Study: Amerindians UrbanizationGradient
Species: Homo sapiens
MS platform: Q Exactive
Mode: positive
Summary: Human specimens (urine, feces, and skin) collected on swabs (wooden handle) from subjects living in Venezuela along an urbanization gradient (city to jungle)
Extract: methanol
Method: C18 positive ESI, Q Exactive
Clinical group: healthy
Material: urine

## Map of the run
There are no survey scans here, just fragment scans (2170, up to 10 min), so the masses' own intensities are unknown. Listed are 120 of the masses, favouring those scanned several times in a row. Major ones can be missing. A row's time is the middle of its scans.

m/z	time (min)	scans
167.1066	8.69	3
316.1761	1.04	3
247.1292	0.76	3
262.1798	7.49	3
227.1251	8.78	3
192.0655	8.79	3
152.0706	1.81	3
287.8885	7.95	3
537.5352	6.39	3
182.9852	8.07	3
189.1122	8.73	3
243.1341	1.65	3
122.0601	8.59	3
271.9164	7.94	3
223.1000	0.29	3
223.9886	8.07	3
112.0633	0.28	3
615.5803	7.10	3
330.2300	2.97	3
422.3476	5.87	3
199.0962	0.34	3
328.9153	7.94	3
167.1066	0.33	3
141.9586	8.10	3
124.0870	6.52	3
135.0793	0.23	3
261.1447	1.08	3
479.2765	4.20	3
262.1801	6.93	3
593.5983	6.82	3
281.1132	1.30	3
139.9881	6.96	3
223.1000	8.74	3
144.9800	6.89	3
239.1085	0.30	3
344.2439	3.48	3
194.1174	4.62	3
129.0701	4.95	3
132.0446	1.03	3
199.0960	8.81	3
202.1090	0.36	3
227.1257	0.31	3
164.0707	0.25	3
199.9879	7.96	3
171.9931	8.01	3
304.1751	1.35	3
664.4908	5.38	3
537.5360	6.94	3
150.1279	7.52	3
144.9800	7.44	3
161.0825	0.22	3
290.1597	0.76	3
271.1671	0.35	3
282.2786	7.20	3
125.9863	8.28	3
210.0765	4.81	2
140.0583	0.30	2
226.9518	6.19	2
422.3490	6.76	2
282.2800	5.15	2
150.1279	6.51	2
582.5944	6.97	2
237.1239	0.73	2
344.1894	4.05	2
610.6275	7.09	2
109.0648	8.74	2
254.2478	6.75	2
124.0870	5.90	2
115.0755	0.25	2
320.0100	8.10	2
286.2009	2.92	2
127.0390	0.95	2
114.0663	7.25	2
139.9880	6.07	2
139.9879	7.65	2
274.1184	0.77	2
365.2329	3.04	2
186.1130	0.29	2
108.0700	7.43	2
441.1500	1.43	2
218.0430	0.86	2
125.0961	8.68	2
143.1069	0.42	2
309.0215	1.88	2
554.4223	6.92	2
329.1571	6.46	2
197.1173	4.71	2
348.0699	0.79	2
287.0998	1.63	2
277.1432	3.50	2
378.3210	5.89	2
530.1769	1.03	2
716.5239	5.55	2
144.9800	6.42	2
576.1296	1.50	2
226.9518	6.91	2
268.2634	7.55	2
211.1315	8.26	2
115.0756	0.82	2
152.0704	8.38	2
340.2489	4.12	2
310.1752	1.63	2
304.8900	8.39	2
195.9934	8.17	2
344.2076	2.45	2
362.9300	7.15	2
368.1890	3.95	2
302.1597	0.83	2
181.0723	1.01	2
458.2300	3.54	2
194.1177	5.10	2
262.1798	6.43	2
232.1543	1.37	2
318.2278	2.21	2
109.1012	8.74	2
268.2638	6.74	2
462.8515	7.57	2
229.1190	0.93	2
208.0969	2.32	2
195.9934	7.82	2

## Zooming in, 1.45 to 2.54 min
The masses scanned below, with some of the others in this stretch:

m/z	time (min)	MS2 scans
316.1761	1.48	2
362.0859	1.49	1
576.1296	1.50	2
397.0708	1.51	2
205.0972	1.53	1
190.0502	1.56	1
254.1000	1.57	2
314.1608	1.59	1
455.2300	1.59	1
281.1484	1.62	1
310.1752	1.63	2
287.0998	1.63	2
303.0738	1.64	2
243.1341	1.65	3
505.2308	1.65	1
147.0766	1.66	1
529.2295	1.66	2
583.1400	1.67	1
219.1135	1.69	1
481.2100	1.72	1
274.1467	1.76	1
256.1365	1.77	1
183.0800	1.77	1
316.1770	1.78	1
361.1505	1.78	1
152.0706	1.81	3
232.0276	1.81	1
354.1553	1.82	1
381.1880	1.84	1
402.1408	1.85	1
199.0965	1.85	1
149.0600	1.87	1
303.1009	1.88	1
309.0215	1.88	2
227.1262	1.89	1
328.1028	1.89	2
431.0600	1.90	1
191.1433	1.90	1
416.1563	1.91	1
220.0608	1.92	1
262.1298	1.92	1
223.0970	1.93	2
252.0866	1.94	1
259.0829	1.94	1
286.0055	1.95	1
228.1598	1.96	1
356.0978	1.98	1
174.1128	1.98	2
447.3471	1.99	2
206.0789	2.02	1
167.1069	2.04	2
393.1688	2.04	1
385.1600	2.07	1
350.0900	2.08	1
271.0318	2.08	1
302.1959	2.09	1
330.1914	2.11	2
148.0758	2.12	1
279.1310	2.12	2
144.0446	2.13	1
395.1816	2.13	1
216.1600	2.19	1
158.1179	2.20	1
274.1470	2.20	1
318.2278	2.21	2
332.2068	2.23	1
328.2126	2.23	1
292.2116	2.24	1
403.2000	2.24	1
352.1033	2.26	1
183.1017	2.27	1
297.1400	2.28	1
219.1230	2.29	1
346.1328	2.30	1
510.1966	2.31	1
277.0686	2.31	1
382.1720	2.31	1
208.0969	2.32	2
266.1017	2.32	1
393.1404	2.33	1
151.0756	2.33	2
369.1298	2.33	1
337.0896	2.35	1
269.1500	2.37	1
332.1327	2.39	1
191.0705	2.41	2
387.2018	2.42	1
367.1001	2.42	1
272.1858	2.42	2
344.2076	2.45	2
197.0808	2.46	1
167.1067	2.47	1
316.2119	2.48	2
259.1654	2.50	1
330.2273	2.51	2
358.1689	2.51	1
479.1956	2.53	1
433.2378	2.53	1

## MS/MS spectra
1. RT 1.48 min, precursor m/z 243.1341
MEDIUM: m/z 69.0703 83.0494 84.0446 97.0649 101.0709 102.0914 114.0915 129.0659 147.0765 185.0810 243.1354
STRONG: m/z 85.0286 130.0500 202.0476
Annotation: Best ion formula, uncertain: C11H19N2O4+. Another ion of the same compound would help confirm this. Confidence 0.82.
Annotated peaks: 69.0703 = C5H9+; 83.0494 = C5H7O+; 84.0446 = C4H6NO+; 85.0286 = C4H5O2+; 97.0649 = C6H9O+; 101.0709 = C4H9N2O+; 102.0914 = C5H12NO+; 114.0915 = C6H12NO+; 129.0659 = C5H9N2O2+; 130.0500 = C5H8NO3+; 147.0765 = C5H11N2O3+; 185.0810 = C9H13O4+; 243.1354 = precursor

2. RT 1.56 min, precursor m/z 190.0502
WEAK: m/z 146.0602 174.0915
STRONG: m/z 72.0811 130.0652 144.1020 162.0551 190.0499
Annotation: Likely formula C10H7NO3 ([M+H]+, ion C10H8NO3+). Confidence 0.93.
Annotated peaks: 146.0602 = C9H8NO+; 162.0551 = C9H8NO2+; 190.0499 = precursor

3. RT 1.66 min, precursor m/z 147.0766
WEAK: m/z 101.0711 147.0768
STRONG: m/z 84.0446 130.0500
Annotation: Composition C5H11N2O3+; not identified further. Confidence 1.00. Class: Carboxylic acids and derivatives. Possibly formed in the source.
Annotated peaks: 84.0446 = C4H6NO+; 101.0711 = C4H9N2O+; 130.0500 = C5H8NO3+; 147.0768 = precursor

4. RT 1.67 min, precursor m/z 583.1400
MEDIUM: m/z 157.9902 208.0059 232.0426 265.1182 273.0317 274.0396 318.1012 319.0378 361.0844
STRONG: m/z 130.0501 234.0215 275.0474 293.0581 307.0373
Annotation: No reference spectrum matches. No confident formula. Fragments with one fitting formula: 130.0501 C5H8NO3+.

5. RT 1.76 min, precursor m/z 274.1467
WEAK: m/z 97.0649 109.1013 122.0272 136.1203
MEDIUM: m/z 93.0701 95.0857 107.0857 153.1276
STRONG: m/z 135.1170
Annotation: Composition C13H24NO3S+; not identified further. Confidence 0.99.
Annotated peaks: 93.0701 = C7H9+; 95.0857 = C7H11+; 97.0649 = C6H9O+; 107.0857 = C8H11+; 109.1013 = C8H13+; 122.0272 = C3H8NO2S+; 135.1170 = C10H15+; 153.1276 = C10H17O+

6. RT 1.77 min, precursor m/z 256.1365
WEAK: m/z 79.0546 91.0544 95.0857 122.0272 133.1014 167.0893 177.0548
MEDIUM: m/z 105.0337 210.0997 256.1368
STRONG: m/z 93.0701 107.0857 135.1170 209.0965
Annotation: Best ion formula, uncertain: C13H22NO2S+. Confidence 0.78.
Annotated peaks: 79.0546 = C6H7+; 91.0544 = C7H7+; 93.0701 = C7H9+; 95.0857 = C7H11+; 105.0337 = C7H5O+; 107.0857 = C8H11+; 122.0272 = C3H8NO2S+; 133.1014 = C10H13+; 135.1170 = C10H15+; 167.0893 = C10H15S+; 256.1368 = precursor

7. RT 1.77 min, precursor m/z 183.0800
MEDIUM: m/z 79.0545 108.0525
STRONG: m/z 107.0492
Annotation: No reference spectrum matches. Tentative formulas, best first: C13H11O+, score 0.74. If C13H11O+: assigned product ions: 107.0492 C7H7O+, 79.0545 C6H7+.

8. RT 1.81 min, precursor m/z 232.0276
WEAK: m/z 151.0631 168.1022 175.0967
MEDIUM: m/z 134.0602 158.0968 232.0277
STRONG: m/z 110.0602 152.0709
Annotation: Likely formula C8H9NO5S ([M+H]+, ion C8H10NO5S+). Confidence 0.99.
Possible structures for C8H9NO5S [M+H]+ (probability): Paracetamol sulfate, CC(=O)Nc1ccc(OS(=O)(=O)O)cc1 28%; CC(=O)c1cc(N)ccc1OS(=O)(=O)O (in silico) 5%; none of these 67%
Annotated peaks: 110.0602 = C6H8NO+; 134.0602 = C8H8NO+; 152.0709 = C8H10NO2+; 232.0277 = precursor

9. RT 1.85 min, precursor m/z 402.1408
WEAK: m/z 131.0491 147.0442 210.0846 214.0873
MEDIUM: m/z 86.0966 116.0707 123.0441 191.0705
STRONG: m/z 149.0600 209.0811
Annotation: Composition C17H24NO10+; not identified further. Confidence 0.99.
Annotated peaks: 123.0441 = C7H7O2+; 131.0491 = C9H7O+; 147.0442 = C9H7O2+; 149.0600 = C9H9O2+; 191.0705 = C11H11O3+; 209.0811 = C11H13O4+; 214.0873 = C13H12NO2+

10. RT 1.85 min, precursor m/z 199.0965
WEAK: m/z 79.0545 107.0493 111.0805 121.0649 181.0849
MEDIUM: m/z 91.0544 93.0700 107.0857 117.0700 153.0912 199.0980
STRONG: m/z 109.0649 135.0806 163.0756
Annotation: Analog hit: Alyxialactone | CC1C(O)CC2C(CO)C(=O)OCC12 | [M+H]+ | delta -2.0157 | -H2. Likely C10H14O4, observed as [M+H]+. Treat the relationship as a lead only.
Annotated peaks: 79.0545 = C6H7+; 91.0544 = C7H7+; 93.0700 = C7H9+; 107.0493 = C7H7O+; 107.0857 = C8H11+; 109.0649 = C7H9O+; 111.0805 = C7H11O+; 117.0700 = C9H9+; 121.0649 = C8H9O+; 135.0806 = C9H11O+; 153.0912 = C9H13O2+; 163.0756 = C10H11O2+; 199.0980 = precursor

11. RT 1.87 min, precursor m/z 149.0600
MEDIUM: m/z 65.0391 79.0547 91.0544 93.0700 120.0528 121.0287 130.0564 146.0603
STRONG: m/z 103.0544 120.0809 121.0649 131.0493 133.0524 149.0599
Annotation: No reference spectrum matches. No confident formula. Mass differences fit H2O to 131.0493, CO to 121.0649, C2H4 to 121.0287, CH2O2 to 103.0544. Fragments with one fitting formula: 103.0544 C8H7+, 93.0700 C7H9+, 91.0544 C7H7+, 79.0547 C6H7+, 65.0391 C5H5+. Commonly read as 91.0544 (benzyl or tropylium), though other structures fit.

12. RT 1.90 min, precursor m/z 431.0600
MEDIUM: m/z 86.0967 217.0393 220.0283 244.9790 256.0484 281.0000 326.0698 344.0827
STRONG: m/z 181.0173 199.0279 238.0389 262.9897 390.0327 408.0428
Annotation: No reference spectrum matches. No confident formula. Fragments with one fitting formula: 86.0967 C5H12N+. Commonly read as 86.0967 (leucine or isoleucine immonium), though other structures fit.

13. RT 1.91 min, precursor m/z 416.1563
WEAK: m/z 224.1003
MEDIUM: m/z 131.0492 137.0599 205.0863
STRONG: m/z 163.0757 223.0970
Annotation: Likely formula C18H22O10 ([M+NH4]+, ion C18H26NO10+). Confidence 0.99. Class: Organooxygen compounds.
Possible structures for C18H22O10 [M+NH4]+ (probability): COc1cc(CC2CCC(=O)O2)ccc1OC1OC(C(=O)O)C(O)C(O)C1O 25%; COc1ccc(CC2CCC(=O)O2)cc1OC1OC(C(=O)O)C(O)C(O)C1O 7%; none of these 68%
Annotated peaks: 131.0492 = C9H7O+; 137.0599 = C8H9O2+; 163.0757 = C10H11O2+; 205.0863 = C12H13O3+; 223.0970 = C12H15O4+

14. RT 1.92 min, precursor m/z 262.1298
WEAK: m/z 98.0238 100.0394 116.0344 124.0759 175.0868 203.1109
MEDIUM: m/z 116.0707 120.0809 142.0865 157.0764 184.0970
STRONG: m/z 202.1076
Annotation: Likely formula C11H19NO6 ([M+H]+, ion C11H20NO6+). Confidence 0.97. Class: Carboxylic acids and derivatives.
Possible structures for C11H19NO6 [M+H]+ (probability): CC(=O)OCC(C)(C)C(O)C(=O)NCCC(=O)O (in silico) 12%; CC(=O)OC(=O)CCNC(=O)C(O)C(C)(C)CO 5%; none of these 83%
Annotated peaks: 98.0238 = C4H4NO2+; 100.0394 = C4H6NO2+; 116.0344 = C4H6NO3+; 116.0707 = C5H10NO2+; 120.0809 = C8H10N+; 124.0759 = C7H10NO+; 142.0865 = C7H12NO2+; 184.0970 = C9H14NO3+; 202.1076 = C9H16NO4+

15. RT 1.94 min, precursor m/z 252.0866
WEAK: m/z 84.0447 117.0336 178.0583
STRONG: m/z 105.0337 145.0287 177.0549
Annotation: Composition C12H14NO5+; not identified further. Confidence 1.00.
Annotated peaks: 84.0447 = C4H6NO+; 105.0337 = C7H5O+; 117.0336 = C8H5O+; 145.0287 = C9H5O2+; 177.0549 = C10H9O3+

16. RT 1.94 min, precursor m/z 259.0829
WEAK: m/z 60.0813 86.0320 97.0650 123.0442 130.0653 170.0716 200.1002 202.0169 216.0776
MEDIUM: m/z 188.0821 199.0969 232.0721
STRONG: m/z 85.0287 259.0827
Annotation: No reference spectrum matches. Tentative formulas, best first: C12H11N4O3+, score 0.60. The first would be C12H10N4O3 as [M+H]+. If C12H11N4O3+: assigned product ions: 232.0721 C11H10N3O3+, 216.0776 C11H10N3O2+, 188.0821 C10H10N3O+, 170.0716 C10H8N3+, 130.0653 C9H8N+, 123.0442 C7H7O2+, 85.0287 C4H5O2+. Mass differences fit HCN to 232.0721.

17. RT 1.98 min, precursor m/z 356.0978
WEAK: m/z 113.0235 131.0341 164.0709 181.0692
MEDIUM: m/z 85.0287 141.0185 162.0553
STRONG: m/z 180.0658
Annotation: Composition C15H18NO9+; not identified further. Confidence 1.00. Class: Organooxygen compounds.
Annotated peaks: 85.0287 = C4H5O2+; 113.0235 = C5H5O3+; 131.0341 = C5H7O4+; 141.0185 = C6H5O4+; 162.0553 = C9H8NO2+; 164.0709 = C9H10NO2+; 180.0658 = C9H10NO3+

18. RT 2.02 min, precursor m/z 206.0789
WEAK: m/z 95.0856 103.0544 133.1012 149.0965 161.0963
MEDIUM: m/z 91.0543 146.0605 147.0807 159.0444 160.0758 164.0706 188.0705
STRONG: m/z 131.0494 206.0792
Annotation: Composition C9H13NNaO3+; not identified further. Confidence 0.98. Class: Carboxylic acids and derivatives. Another ion of the same compound would help confirm this.
Annotated peaks: 91.0543 = C7H7+; 95.0856 = C7H11+; 103.0544 = C8H7+; 131.0494 = C9H7O+; 146.0605 = C9H8NO+; 164.0706 = C9H10NO2+; 206.0792 = precursor

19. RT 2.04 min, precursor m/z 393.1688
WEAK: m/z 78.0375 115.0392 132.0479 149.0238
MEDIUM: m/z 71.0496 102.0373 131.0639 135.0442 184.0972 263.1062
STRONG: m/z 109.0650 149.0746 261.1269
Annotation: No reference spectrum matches. Tentative formulas, best first: C16H29N2O7S+, score 0.57. The first would be C16H28N2O7S as [M+H]+. If C16H29N2O7S+: peaks explained: 263.1062 C10H19N2O4S+, 261.1269 C11H21N2O3S+, 184.0972 C9H14NO3+, 149.0746 C5H13N2OS+, 149.0238 C8H5O3+, 135.0442 C8H7O2+, 132.0479 C5H10NOS+, 131.0639 C5H11N2S+, 115.0392 C5H7O3+, 109.0650 C7H9O+, 102.0373 C4H8NS+, 78.0375 C2H8NS+, 71.0496 C4H7O+. Mass differences fit C5H8O4 to 261.1269.

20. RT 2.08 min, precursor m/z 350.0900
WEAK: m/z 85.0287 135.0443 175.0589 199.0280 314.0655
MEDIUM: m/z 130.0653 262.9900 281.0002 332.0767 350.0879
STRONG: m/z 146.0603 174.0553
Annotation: Likely formula C16H15NO8 ([M+H]+, ion C16H16NO8+). Confidence 0.95.
Annotated peaks: 85.0287 = C4H5O2+; 130.0653 = C9H8N+; 135.0443 = C8H7O2+; 146.0603 = C9H8NO+; 174.0553 = C10H8NO2+; 314.0655 = C16H12NO6+; 332.0767 = C16H14NO7+; 350.0879 = precursor

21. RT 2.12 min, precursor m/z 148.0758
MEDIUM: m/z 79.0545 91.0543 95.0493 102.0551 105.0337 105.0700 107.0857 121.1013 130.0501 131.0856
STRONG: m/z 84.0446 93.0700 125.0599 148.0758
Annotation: Composition C9H10NO+; not identified further. Confidence 0.99.
Annotated peaks: 79.0545 = C6H7+; 84.0446 = C4H6NO+; 91.0543 = C7H7+; 93.0700 = C7H9+; 95.0493 = C6H7O+; 105.0337 = C7H5O+; 105.0700 = C8H9+; 148.0758 = precursor

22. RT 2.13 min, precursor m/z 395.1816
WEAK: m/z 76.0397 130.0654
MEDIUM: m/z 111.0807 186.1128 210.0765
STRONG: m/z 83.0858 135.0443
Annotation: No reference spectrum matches. Tentative formulas, best first: C19H27N2O7+, score 0.59. The first would be C19H26N2O7 as [M+H]+. If C19H27N2O7+: fragment formulas: 210.0765 C10H12NO4+, 186.1128 C9H16NO3+, 135.0443 C8H7O2+, 130.0654 C9H8N+, 111.0807 C7H11O+, 83.0858 C6H11+, 76.0397 C2H6NO2+.

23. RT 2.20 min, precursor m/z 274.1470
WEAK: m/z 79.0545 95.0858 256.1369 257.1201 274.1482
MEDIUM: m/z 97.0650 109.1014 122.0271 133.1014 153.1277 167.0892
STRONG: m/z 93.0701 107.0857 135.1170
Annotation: Composition C13H24NO3S+; not identified further. Confidence 0.99.
Annotated peaks: 79.0545 = C6H7+; 93.0701 = C7H9+; 95.0858 = C7H11+; 97.0650 = C6H9O+; 107.0857 = C8H11+; 109.1014 = C8H13+; 122.0271 = C3H8NO2S+; 133.1014 = C10H13+; 135.1170 = C10H15+; 153.1277 = C10H17O+; 167.0892 = C10H15S+; 256.1369 = C13H22NO2S+; 257.1201 = C13H21O3S+; 274.1482 = precursor

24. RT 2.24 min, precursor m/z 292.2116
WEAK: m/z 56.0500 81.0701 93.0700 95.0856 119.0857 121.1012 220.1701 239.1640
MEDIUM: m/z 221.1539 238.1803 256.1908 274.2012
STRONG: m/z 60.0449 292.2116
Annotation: Likely formula C14H29NO5 ([M+H]+, ion C14H30NO5+). Confidence 0.98.
Annotated peaks: 56.0500 = C3H6N+; 60.0449 = C2H6NO+; 81.0701 = C6H9+; 93.0700 = C7H9+; 95.0856 = C7H11+; 119.0857 = C9H11+; 121.1012 = C9H13+; 220.1701 = C14H22NO+; 221.1539 = C14H21O2+; 238.1803 = C14H24NO2+; 239.1640 = C14H23O3+; 256.1908 = C14H26NO3+; 274.2012 = C14H28NO4+; 292.2116 = precursor

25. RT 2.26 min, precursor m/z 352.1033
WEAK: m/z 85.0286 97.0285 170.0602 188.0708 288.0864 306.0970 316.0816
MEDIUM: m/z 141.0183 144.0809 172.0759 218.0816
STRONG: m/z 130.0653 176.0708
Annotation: Composition C16H18NO8+; not identified further. Confidence 1.00.
Annotated peaks: 85.0286 = C4H5O2+; 97.0285 = C5H5O2+; 130.0653 = C9H8N+; 141.0183 = C6H5O4+; 144.0809 = C10H10N+; 170.0602 = C11H8NO+; 172.0759 = C11H10NO+; 176.0708 = C10H10NO2+; 188.0708 = C11H10NO2+; 218.0816 = C12H12NO3+; 288.0864 = C15H14NO5+; 306.0970 = C15H16NO6+; 316.0816 = C16H14NO6+

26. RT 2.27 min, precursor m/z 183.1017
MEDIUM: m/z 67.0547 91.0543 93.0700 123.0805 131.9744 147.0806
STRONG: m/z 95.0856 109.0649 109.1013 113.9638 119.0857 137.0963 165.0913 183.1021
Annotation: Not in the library, but it fragments like Dihydroactinidiolide (CC1(C)CCCC2(C)OC(=O)C=C12) offset by +1.9793 = +O -CH2. So [M+H]+ of C10H14O3. The scaffold is a hypothesis.
Annotated peaks: 67.0547 = C5H7+; 91.0543 = C7H7+; 93.0700 = C7H9+; 95.0856 = C7H11+; 109.0649 = C7H9O+; 109.1013 = C8H13+; 119.0857 = C9H11+; 123.0805 = C8H11O+; 137.0963 = C9H13O+; 147.0806 = C10H11O+; 165.0913 = C10H13O2+; 183.1021 = precursor

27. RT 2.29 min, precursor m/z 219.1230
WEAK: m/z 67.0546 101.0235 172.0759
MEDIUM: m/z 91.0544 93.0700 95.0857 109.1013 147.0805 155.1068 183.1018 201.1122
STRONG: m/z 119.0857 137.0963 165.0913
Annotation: Tentatively 4-hydroxydecanedioic acid, O=C(O)CCCCCC(O)CCC(=O)O or a related isomer (C10H18O5, [M+H]+). Confidence 0.68. Class: Hydroxy acids and derivatives.
Annotated peaks: 67.0546 = C5H7+; 91.0544 = C7H7+; 93.0700 = C7H9+; 95.0857 = C7H11+; 101.0235 = C4H5O3+; 109.1013 = C8H13+; 119.0857 = C9H11+; 137.0963 = C9H13O+; 147.0805 = C10H11O+; 155.1068 = C9H15O2+; 165.0913 = C10H13O2+; 183.1018 = C10H15O3+; 201.1122 = C10H17O4+

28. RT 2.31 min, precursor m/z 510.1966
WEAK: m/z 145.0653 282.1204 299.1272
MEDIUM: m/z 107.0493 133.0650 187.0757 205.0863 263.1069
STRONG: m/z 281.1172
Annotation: Likely formula C24H28O11 ([M+NH4]+, ion C24H32NO11+). Confidence 0.98. Class: Lignan glycosides.
Annotated peaks: 107.0493 = C7H7O+; 133.0650 = C9H9O+; 145.0653 = C10H9O+; 187.0757 = C12H11O2+; 205.0863 = C12H13O3+; 263.1069 = C18H15O2+; 281.1172 = C18H17O3+; 299.1272 = C18H19O4+

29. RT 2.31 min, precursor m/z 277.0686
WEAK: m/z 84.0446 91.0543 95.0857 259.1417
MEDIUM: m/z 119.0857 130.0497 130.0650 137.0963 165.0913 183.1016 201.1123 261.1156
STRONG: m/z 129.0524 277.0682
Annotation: Likely formula C12H14O6 ([M+Na]+, ion C12H14NaO6+). Another ion of the same compound would help confirm this. Confidence 0.78.
Annotated peaks: 91.0543 = C7H7+; 95.0857 = C7H11+; 119.0857 = C9H11+; 129.0524 = C4H10NaO3+; 137.0963 = C9H13O+; 165.0913 = C10H13O2+; 277.0682 = precursor

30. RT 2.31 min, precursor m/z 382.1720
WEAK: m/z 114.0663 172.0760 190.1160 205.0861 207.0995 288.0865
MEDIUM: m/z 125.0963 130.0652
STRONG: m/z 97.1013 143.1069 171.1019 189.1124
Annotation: Likely formula C15H24O10 ([M+NH4]+, ion C15H28NO10+). Confidence 0.97.
Annotated peaks: 97.1013 = C7H13+; 125.0963 = C8H13O+; 143.1069 = C8H15O2+; 171.1019 = C9H15O3+; 172.0760 = C11H10NO+; 189.1124 = C9H17O4+; 205.0861 = C12H13O3+

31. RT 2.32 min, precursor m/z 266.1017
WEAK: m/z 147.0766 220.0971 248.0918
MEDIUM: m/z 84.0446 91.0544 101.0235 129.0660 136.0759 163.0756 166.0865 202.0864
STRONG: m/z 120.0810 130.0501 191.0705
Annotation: Likely formula C13H15NO5 ([M+H]+, ion C13H16NO5+). Confidence 0.96. Class: Carboxylic acids and derivatives.
Possible structures for C13H15NO5 [M+H]+ (probability): N-succinyl-phenylalanine, O=C(O)CCC(=O)NC(Cc1ccccc1)C(=O)O 47%; none of these 53%
Annotated peaks: 84.0446 = C4H6NO+; 91.0544 = C7H7+; 101.0235 = C4H5O3+; 120.0810 = C8H10N+; 130.0501 = C5H8NO3+; 136.0759 = C8H10NO+; 163.0756 = C10H11O2+; 166.0865 = C9H12NO2+; 191.0705 = C11H11O3+; 202.0864 = C12H12NO2+; 220.0971 = C12H14NO3+; 248.0918 = C13H14NO4+

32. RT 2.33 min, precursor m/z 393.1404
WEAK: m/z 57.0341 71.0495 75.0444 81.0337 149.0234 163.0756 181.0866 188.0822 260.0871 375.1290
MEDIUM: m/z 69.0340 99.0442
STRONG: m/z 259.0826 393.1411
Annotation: Likely formula C17H20N4O7 ([M+H]+, ion C17H21N4O7+). Confidence 0.91. Class: Pteridines and derivatives.
Possible structures for C17H20N4O7 [M+H]+ (probability): Cc1cc2nc3c(=O)[nH]c(=O)nc-3n(CC(O)C(O)C(O)CO)c2cc1CO 19%; Riboflavol, Cc1cc2nc3c(=O)n(O)c(=O)nc-3n(CC(O)C(O)C(O)CO)c2cc1C 16%; Cc1cc2c(nc3c(=O)[nH]c(=O)nc-3n2CC(O)C(O)C(O)CO)c(O)c1C (in silico) 9%; Cc1cc2c(cc1C)[n+]([O-])c1c(=O)[nH]c(=O)nc-1n2CC(O)C(O)C(O)CO 5%; Cc1cc2nc3c(=O)[nH]c(=O)nc-3n(CC(O)C(O)C(O)CO)c2c(O)c1C (in silico) 4%; none of these 47%
Annotated peaks: 57.0341 = C3H5O+; 69.0340 = C4H5O+; 71.0495 = C4H7O+; 75.0444 = C3H7O2+; 81.0337 = C5H5O+; 99.0442 = C5H7O2+; 149.0234 = C8H5O3+; 163.0756 = C10H11O2+; 181.0866 = C10H13O3+; 188.0822 = C10H10N3O+; 375.1290 = C17H19N4O6+; 393.1411 = precursor

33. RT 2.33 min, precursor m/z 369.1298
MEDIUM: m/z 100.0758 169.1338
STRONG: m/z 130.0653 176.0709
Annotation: Likely formula C16H17NO8 ([M+NH4]+, ion C16H21N2O8+). Confidence 0.99.
Possible structures for C16H17NO8 [M+NH4]+ (probability): Indolylacetylglucuronide, O=C(Cc1c[nH]c2ccccc12)OC1OC(C(=O)O)C(O)C(O)C1O 18%; O=C(O)Cc1cn(C2OC(C(=O)O)C(O)C(O)C2O)c2ccccc12 (in silico) 4%; none of these 78%
Annotated peaks: 100.0758 = C5H10NO+; 130.0653 = C9H8N+; 169.1338 = C9H17N2O+; 176.0709 = C10H10NO2+

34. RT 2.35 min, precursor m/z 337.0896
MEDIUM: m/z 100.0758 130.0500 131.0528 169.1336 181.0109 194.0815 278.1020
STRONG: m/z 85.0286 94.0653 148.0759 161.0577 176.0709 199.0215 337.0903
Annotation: Likely formula C14H18O8 ([M+Na]+, ion C14H18NaO8+). Confidence 0.98. Class: Organooxygen compounds.
Annotated peaks: 85.0286 = C4H5O2+; 161.0577 = C8H10NaO2+; 181.0109 = C6H6NaO5+; 199.0215 = C6H8NaO6+; 337.0903 = precursor

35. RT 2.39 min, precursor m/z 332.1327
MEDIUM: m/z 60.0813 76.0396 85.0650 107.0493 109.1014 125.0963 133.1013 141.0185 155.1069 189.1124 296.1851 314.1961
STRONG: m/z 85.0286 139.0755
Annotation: Likely formula C14H18O8 ([M+NH4]+, ion C14H22NO8+). Confidence 0.86. Class: Organooxygen compounds.
Annotated peaks: 85.0286 = C4H5O2+; 85.0650 = C5H9O+; 107.0493 = C7H7O+; 109.1014 = C8H13+; 125.0963 = C8H13O+; 133.1013 = C10H13+; 139.0755 = C8H11O2+; 141.0185 = C6H5O4+; 155.1069 = C9H15O2+; 189.1124 = C9H17O4+

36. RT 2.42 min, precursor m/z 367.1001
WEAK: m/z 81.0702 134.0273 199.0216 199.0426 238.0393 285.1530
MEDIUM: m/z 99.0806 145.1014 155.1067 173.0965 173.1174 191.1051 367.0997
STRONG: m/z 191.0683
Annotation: Likely formula C15H20O9 ([M+Na]+, ion C15H20NaO9+). Confidence 0.97.
Annotated peaks: 81.0702 = C6H9+; 99.0806 = C6H11O+; 145.1014 = C11H13+; 155.1067 = C9H15O2+; 173.0965 = C12H13O+; 173.1174 = C9H17O3+; 191.0683 = C9H12NaO3+; 191.1051 = C10H16NaO2+; 199.0216 = C6H8NaO6+; 367.0997 = precursor

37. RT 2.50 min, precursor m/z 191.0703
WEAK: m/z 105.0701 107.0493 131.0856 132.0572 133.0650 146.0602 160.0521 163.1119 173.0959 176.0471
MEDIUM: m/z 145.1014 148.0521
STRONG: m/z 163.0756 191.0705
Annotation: Composition C11H11O3+; not identified further. Confidence 1.00.
Annotated peaks: 105.0701 = C8H9+; 107.0493 = C7H7O+; 133.0650 = C9H9O+; 148.0521 = C9H8O2+•; 163.0756 = C10H11O2+; 176.0471 = C10H8O3+•; 191.0705 = precursor

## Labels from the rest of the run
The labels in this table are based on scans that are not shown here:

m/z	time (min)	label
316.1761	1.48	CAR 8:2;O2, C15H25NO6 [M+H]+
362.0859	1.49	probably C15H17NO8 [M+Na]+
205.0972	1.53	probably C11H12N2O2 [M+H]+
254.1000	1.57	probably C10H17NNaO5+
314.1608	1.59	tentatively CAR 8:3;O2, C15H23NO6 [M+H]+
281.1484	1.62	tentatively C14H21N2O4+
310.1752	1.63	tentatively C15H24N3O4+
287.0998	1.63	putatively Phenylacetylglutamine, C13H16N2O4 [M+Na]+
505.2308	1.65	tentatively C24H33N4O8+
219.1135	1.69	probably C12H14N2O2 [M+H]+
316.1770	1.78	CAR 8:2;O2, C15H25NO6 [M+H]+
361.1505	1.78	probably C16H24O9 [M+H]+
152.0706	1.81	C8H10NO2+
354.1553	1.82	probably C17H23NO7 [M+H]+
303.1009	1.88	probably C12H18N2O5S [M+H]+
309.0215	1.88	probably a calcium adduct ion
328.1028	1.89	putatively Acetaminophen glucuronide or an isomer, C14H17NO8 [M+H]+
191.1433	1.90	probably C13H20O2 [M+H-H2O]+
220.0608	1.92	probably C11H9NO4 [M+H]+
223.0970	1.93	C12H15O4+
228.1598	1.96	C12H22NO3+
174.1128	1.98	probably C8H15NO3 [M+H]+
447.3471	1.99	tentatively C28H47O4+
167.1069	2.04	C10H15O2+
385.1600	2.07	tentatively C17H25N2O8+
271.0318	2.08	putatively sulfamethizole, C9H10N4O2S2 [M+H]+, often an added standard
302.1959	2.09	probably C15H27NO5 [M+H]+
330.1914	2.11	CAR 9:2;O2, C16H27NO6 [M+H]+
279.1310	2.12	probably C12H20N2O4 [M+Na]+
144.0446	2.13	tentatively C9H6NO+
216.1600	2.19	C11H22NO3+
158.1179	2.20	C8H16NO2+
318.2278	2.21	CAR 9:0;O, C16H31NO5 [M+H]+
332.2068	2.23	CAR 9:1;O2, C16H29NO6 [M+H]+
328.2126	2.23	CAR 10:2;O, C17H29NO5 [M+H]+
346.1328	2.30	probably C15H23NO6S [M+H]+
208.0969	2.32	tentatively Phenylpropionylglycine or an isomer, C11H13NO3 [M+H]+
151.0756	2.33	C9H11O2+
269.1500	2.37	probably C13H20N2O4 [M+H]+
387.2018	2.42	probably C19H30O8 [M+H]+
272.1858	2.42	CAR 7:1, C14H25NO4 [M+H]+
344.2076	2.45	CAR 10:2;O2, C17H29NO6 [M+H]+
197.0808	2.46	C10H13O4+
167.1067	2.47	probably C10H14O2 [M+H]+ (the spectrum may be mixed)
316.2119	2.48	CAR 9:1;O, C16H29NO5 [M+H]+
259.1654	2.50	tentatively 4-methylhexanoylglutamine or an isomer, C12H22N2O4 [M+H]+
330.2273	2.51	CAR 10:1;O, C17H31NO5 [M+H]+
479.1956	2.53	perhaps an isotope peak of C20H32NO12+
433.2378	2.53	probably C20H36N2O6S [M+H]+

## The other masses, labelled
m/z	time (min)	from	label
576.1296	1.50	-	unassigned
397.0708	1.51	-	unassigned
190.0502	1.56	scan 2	probably C10H7NO3 [M+H]+
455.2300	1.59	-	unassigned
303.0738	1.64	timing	probably [M+K]+ of the molecule that gives 287.0998 (putatively Phenylacetylglutamine)
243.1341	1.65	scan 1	tentatively C11H19N2O4+
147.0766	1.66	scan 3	C5H11N2O3+
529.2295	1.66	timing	probably [2M+H]+ of the molecule that gives 287.0998 (putatively Phenylacetylglutamine)
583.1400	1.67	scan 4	unassigned
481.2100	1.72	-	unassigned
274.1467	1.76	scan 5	C13H24NO3S+
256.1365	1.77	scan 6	tentatively C13H22NO2S+
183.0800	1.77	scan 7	unassigned
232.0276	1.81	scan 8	probably C8H9NO5S [M+H]+
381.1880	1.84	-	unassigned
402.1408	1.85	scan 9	C17H24NO10+
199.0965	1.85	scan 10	probably C10H14O4 [M+H]+
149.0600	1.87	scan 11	unassigned
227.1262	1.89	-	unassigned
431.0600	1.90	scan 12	unassigned
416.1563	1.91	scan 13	probably C18H22O10 [M+NH4]+
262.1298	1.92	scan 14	probably C11H19NO6 [M+H]+
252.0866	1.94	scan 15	C12H14NO5+
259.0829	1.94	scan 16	unassigned
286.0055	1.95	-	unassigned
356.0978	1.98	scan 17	C15H18NO9+
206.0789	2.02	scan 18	probably C9H13NNaO3+
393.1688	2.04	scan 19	unassigned
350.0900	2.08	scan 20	probably C16H15NO8 [M+H]+
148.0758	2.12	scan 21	C9H10NO+
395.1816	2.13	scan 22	unassigned
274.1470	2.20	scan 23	C13H24NO3S+
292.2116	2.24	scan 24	probably C14H29NO5 [M+H]+
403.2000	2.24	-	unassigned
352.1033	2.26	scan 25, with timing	probably [M+H]+ of the molecule that gives 369.1298 (C16H17NO8)
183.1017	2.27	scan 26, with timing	probably [M+H-2H2O]+ of the molecule that gives 219.1230 (tentatively 4-hydroxydecanedioic acid or an isomer)
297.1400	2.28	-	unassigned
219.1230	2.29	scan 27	tentatively 4-hydroxydecanedioic acid or an isomer, C10H18O5 [M+H]+
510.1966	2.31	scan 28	probably C24H28O11 [M+NH4]+
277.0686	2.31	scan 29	probably C12H14O6 [M+Na]+
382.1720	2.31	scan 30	probably C15H24O10 [M+NH4]+
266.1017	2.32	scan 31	probably C13H15NO5 [M+H]+
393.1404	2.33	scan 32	probably C17H20N4O7 [M+H]+
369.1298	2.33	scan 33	probably C16H17NO8 [M+NH4]+
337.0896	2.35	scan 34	probably C14H18O8 [M+Na]+
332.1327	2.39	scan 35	probably C14H18O8 [M+NH4]+
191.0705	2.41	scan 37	C11H11O3+
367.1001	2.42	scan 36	probably C15H20O9 [M+Na]+
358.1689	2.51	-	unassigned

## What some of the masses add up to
- At 1.63 min, 3 masses probably come from one molecule, putatively Phenylacetylglutamine (C13H16N2O4): 287.0998 [M+Na]+, 303.0738 [M+K]+ and 529.2295 [2M+H]+.
- At 2.29 min, 2 masses probably come from one molecule, tentatively 4-hydroxydecanedioic acid or an isomer (C10H18O5): 219.1230 [M+H]+ and 183.1017 [M+H-2H2O]+.
- At 2.33 min, 2 masses probably come from one molecule, C16H17NO8: 369.1298 [M+NH4]+ and 352.1033 [M+H]+.